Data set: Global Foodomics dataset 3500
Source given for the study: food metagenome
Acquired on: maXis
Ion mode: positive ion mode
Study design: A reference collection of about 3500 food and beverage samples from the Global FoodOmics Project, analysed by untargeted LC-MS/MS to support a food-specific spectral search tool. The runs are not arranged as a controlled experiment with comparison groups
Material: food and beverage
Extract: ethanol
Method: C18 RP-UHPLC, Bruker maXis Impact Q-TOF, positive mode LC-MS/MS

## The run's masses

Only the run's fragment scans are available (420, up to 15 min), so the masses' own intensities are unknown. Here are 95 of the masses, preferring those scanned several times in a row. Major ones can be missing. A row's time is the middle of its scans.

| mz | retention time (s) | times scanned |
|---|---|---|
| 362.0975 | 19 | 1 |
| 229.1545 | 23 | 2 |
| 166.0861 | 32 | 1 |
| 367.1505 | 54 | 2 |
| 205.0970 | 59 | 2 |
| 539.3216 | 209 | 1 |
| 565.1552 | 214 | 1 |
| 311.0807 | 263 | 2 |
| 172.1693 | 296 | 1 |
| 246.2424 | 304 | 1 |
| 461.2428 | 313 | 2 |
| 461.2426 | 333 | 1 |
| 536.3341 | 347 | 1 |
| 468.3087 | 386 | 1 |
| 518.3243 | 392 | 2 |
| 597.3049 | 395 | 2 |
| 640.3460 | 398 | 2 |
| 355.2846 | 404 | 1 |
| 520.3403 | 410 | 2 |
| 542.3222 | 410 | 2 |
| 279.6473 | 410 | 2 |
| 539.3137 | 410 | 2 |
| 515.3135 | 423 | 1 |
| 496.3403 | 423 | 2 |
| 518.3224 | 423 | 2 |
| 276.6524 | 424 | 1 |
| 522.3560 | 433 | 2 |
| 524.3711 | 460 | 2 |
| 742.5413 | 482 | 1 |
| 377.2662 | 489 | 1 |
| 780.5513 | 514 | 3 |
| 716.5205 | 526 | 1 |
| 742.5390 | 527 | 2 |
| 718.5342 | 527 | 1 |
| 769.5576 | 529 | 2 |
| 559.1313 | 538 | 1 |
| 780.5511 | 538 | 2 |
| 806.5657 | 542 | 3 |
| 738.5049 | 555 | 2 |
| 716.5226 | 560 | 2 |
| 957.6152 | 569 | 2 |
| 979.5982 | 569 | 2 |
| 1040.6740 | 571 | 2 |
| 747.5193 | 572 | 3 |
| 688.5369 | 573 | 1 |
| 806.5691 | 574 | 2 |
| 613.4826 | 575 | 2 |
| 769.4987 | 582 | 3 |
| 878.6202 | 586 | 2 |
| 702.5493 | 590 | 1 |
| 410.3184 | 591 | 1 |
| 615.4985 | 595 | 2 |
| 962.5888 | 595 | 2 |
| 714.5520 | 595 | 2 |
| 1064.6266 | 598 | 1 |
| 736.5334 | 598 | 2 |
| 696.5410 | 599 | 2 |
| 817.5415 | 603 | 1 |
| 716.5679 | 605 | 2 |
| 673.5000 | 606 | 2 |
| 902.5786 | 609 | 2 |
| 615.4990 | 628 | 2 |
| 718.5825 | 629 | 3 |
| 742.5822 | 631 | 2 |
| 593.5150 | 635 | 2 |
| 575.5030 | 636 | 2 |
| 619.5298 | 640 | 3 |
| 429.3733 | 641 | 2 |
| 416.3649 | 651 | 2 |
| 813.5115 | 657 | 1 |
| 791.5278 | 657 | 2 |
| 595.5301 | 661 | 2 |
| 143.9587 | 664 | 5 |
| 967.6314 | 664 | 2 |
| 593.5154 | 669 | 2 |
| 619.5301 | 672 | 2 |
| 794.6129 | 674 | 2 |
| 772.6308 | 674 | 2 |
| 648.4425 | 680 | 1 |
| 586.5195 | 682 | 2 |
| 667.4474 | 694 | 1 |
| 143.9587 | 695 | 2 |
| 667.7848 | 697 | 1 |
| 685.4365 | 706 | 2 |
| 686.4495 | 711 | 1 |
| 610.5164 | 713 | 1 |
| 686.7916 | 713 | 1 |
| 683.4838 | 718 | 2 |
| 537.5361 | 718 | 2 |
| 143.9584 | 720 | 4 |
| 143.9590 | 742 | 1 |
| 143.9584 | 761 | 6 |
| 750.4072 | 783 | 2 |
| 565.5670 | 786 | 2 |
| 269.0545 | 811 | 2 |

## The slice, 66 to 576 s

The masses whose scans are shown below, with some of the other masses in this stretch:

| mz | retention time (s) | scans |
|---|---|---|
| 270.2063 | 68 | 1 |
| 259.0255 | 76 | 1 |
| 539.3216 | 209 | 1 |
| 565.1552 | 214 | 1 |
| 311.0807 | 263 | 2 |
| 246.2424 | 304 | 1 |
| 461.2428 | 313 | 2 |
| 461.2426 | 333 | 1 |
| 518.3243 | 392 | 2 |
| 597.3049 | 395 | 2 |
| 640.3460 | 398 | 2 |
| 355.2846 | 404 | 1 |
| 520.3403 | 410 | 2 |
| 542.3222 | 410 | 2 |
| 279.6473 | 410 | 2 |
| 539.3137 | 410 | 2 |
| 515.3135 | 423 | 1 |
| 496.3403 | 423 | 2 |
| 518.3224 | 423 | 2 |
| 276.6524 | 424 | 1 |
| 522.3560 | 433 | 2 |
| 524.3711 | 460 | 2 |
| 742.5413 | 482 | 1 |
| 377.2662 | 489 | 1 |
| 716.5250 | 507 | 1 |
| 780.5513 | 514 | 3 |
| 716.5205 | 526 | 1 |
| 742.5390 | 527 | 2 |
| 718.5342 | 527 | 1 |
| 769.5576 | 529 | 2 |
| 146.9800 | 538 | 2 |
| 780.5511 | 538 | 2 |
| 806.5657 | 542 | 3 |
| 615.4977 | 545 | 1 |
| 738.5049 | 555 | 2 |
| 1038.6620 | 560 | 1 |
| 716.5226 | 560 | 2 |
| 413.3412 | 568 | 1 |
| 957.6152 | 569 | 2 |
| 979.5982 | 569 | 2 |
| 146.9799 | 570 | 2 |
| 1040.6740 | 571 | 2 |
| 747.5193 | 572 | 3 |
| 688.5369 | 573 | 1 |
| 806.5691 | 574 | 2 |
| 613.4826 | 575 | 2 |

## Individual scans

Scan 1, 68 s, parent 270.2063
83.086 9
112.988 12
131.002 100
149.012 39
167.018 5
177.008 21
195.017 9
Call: Tentative composition C15H28NO3+. Much of the strong signal is not assigned to this ion.

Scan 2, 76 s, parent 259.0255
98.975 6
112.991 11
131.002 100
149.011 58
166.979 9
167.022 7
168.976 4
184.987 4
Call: Reads as metal adduct ion. (p = 0.82)

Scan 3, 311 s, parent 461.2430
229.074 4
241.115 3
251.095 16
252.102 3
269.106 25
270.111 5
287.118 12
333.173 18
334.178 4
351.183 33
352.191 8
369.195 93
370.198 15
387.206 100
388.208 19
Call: Ranked ion formulas (unconfirmed): C20H37N4O6S+, score 0.08.

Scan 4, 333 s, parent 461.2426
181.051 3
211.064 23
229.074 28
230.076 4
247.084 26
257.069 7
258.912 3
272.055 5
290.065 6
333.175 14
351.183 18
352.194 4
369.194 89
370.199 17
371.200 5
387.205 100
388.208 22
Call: Ranked ion formulas (unconfirmed): C20H37N4O6S+, score 0.11.

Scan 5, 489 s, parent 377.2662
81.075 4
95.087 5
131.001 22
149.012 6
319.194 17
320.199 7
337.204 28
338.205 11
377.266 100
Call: The ion is C21H38NaO4+. Another ion of the same compound would help confirm this.

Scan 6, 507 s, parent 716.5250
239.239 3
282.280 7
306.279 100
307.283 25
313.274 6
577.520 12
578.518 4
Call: Likely formula C39H74NO8P ([M+H]+, ion C39H75NO8P+). (p = 0.97). Class: Glycerophospholipids.
Annotated peaks:
- 282.280: C18H36NO+
- 306.279: C20H36NO+
- 313.274: C19H37O3+
- 577.520: C37H69O4+

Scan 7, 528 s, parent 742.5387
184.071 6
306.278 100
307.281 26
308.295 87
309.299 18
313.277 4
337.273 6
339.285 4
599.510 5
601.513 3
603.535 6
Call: Tentative composition C41H77NO8P+. (p = 0.68). Class: Glycerophospholipids.
Annotated peaks:
- 306.278: C20H36NO+
- 308.295: C20H38NO+
- 337.273: C21H37O3+
- 603.535: C39H71O4+

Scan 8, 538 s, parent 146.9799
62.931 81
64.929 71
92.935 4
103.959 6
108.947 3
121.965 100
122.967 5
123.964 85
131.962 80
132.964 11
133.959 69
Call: Reads as inorganic or metal-containing ion. (p = 0.80)

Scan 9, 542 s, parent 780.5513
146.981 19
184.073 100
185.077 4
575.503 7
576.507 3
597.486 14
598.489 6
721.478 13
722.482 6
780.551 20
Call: Tentative composition C42H80NNaO8P+. (p = 0.62). Class: Glycerophospholipids.
Annotated peaks:
- 146.981: C2H5NaO4P+
- 721.478: C39H71NaO8P+ (C3H9N lost)
- 780.551: precursor

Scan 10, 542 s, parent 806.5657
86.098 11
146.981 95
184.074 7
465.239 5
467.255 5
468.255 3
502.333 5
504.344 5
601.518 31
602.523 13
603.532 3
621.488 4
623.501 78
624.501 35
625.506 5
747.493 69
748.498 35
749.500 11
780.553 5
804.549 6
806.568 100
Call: Tentative composition C44H82NNaO8P+. (p = 0.74). Class: Glycerophospholipids.
Annotated peaks:
- 146.981: C2H5NaO4P+
- 465.239: C23H39NaO6P+
- 747.493: C41H73NaO8P+ (C3H9N lost)
- 806.568: precursor

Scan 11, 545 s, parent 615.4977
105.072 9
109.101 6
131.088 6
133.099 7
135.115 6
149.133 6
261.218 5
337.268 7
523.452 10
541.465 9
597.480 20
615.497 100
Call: Tentative composition C39H67O5+.

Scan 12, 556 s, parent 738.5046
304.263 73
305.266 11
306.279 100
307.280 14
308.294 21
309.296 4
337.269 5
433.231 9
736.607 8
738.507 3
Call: [M+Na]+ of C39H74NO8P; a weak lead is LNAPE 16:0/N-18:2, CCCCCC=CCC=CCCCCCCCC(=O)NCCOP(=O)(O)OCC(O)COC(=O)CCCCCCCCCCCCCCC or something close to it. (p = 0.61). Class: Glycerophospholipids. Another ion of the same compound would help confirm this.
Annotated peaks:
- 304.263: C20H34NO+
- 306.279: C20H36NO+
- 738.507: precursor

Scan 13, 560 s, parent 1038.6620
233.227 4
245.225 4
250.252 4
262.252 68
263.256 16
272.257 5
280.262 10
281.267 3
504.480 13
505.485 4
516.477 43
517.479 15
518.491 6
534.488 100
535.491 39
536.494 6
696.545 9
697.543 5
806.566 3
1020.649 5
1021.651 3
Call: Likely formula C52H95NO19 ([M+H]+, ion C52H96NO19+). Much of the strong signal is not assigned to this ion.

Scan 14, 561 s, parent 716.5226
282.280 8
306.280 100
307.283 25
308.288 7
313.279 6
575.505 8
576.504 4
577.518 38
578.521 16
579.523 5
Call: Likely formula C39H74NO8P ([M+H]+, ion C39H75NO8P+). (p = 0.95). Class: Glycerophospholipids.
Annotated peaks:
- 282.280: C18H36NO+
- 306.280: C20H36NO+
- 575.505: C37H67O4+
- 577.518: C37H69O4+

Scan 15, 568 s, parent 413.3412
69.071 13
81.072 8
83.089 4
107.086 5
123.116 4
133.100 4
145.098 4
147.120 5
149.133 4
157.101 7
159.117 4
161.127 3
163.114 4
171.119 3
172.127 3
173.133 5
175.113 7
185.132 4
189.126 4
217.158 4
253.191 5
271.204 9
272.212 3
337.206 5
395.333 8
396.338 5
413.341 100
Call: Likely formula C28H44O2 ([M+H]+, ion C28H45O2+).

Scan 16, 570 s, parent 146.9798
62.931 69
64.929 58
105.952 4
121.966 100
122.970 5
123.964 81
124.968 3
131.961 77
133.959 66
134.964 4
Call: Reads as inorganic or metal-containing ion. (p = 0.80)

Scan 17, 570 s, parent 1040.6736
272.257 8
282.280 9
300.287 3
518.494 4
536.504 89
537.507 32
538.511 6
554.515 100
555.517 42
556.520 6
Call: Tentative composition C52H98NO19+. Much of the strong signal is not assigned to this ion.

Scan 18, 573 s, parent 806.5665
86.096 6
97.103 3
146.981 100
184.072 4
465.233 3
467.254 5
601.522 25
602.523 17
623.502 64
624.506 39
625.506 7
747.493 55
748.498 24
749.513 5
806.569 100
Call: Tentative composition C44H82NNaO8P+. (p = 0.74). Class: Glycerophospholipids.
Annotated peaks:
- 86.096: C5H12N+
- 146.981: C2H5NaO4P+
- 747.493: C41H73NaO8P+ (C3H9N lost)
- 806.569: precursor

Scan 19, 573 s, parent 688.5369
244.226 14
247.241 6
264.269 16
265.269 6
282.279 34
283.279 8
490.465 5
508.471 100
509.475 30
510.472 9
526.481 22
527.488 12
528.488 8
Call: Tentatively the lipid HexCer 32:1;O3 (C38H73NO9, [M+H]+). (p = 0.55).
Annotated peaks:
- 247.241: C18H31+
- 264.269: C18H34N+
- 282.279: C18H36NO+
- 490.465: C32H60NO2+
- 508.471: C32H62NO3+
- 526.481: C32H64NO4+

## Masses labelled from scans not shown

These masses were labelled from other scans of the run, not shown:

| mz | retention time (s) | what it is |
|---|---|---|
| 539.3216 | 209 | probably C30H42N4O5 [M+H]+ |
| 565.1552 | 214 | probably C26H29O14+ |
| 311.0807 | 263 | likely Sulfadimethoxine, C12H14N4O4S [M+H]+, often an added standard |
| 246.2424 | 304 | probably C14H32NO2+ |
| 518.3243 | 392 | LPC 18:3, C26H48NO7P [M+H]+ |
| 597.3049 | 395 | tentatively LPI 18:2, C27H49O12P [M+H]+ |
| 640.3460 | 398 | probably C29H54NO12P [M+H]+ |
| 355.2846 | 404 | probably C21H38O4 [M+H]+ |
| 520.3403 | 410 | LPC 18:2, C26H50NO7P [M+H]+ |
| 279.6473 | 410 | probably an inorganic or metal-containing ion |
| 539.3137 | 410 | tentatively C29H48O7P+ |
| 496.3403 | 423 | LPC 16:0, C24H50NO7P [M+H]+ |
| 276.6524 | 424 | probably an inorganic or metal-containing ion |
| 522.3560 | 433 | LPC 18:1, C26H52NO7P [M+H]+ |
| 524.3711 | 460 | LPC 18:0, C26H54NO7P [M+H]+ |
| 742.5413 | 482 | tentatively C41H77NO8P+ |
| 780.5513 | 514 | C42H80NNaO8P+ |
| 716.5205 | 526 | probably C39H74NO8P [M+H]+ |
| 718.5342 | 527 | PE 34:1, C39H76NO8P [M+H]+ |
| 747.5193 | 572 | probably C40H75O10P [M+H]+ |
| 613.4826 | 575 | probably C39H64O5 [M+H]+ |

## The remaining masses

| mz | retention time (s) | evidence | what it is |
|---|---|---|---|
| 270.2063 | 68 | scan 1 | tentatively C15H28NO3+ (the spectrum may be mixed) |
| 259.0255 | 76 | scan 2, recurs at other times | probably a metal adduct ion (perhaps background, or a peak's tail) |
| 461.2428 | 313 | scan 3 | not assigned |
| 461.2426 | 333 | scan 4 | not assigned |
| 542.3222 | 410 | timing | probably [M+Na]+ of the molecule that gives 520.3403 (LPC 18:2) |
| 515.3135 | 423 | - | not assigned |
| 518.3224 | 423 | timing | probably [M+Na]+ of the molecule that gives 496.3403 (LPC 16:0) |
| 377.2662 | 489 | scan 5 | probably C21H38NaO4+ |
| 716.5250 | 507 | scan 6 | probably C39H74NO8P [M+H]+ |
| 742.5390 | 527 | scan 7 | tentatively C41H77NO8P+ |
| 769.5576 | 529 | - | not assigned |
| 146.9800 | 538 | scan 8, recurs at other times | probably an inorganic or metal-containing ion (perhaps background, or a peak's tail) |
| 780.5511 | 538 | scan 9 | tentatively C42H80NNaO8P+ |
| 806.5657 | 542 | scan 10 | tentatively C44H82NNaO8P+ |
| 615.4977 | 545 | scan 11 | tentatively C39H67O5+ |
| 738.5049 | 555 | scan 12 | tentatively LNAPE 16:0/N-18:2 or an isomer, C39H74NO8P [M+Na]+ |
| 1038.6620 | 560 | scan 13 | probably C52H95NO19 [M+H]+ (the spectrum may be mixed) |
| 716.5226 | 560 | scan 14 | probably C39H74NO8P [M+H]+ |
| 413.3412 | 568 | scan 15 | probably C28H44O2 [M+H]+ |
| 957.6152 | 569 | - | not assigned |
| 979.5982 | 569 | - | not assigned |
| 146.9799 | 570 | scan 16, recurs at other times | probably an inorganic or metal-containing ion (perhaps background, or a peak's tail) |
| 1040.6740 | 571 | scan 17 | tentatively C52H98NO19+ (the spectrum may be mixed) |
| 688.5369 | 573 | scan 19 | tentatively HexCer 32:1;O3, C38H73NO9 [M+H]+ |
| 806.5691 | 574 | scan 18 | tentatively C44H82NNaO8P+ |

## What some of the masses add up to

- At 410 s, 2 masses probably come from one molecule, LPC 18:2 (C26H50NO7P): 520.3403 [M+H]+ and 542.3222 [M+Na]+.
- At 423 s, 2 masses probably come from one molecule, LPC 16:0 (C24H50NO7P): 496.3403 [M+H]+ and 518.3224 [M+Na]+.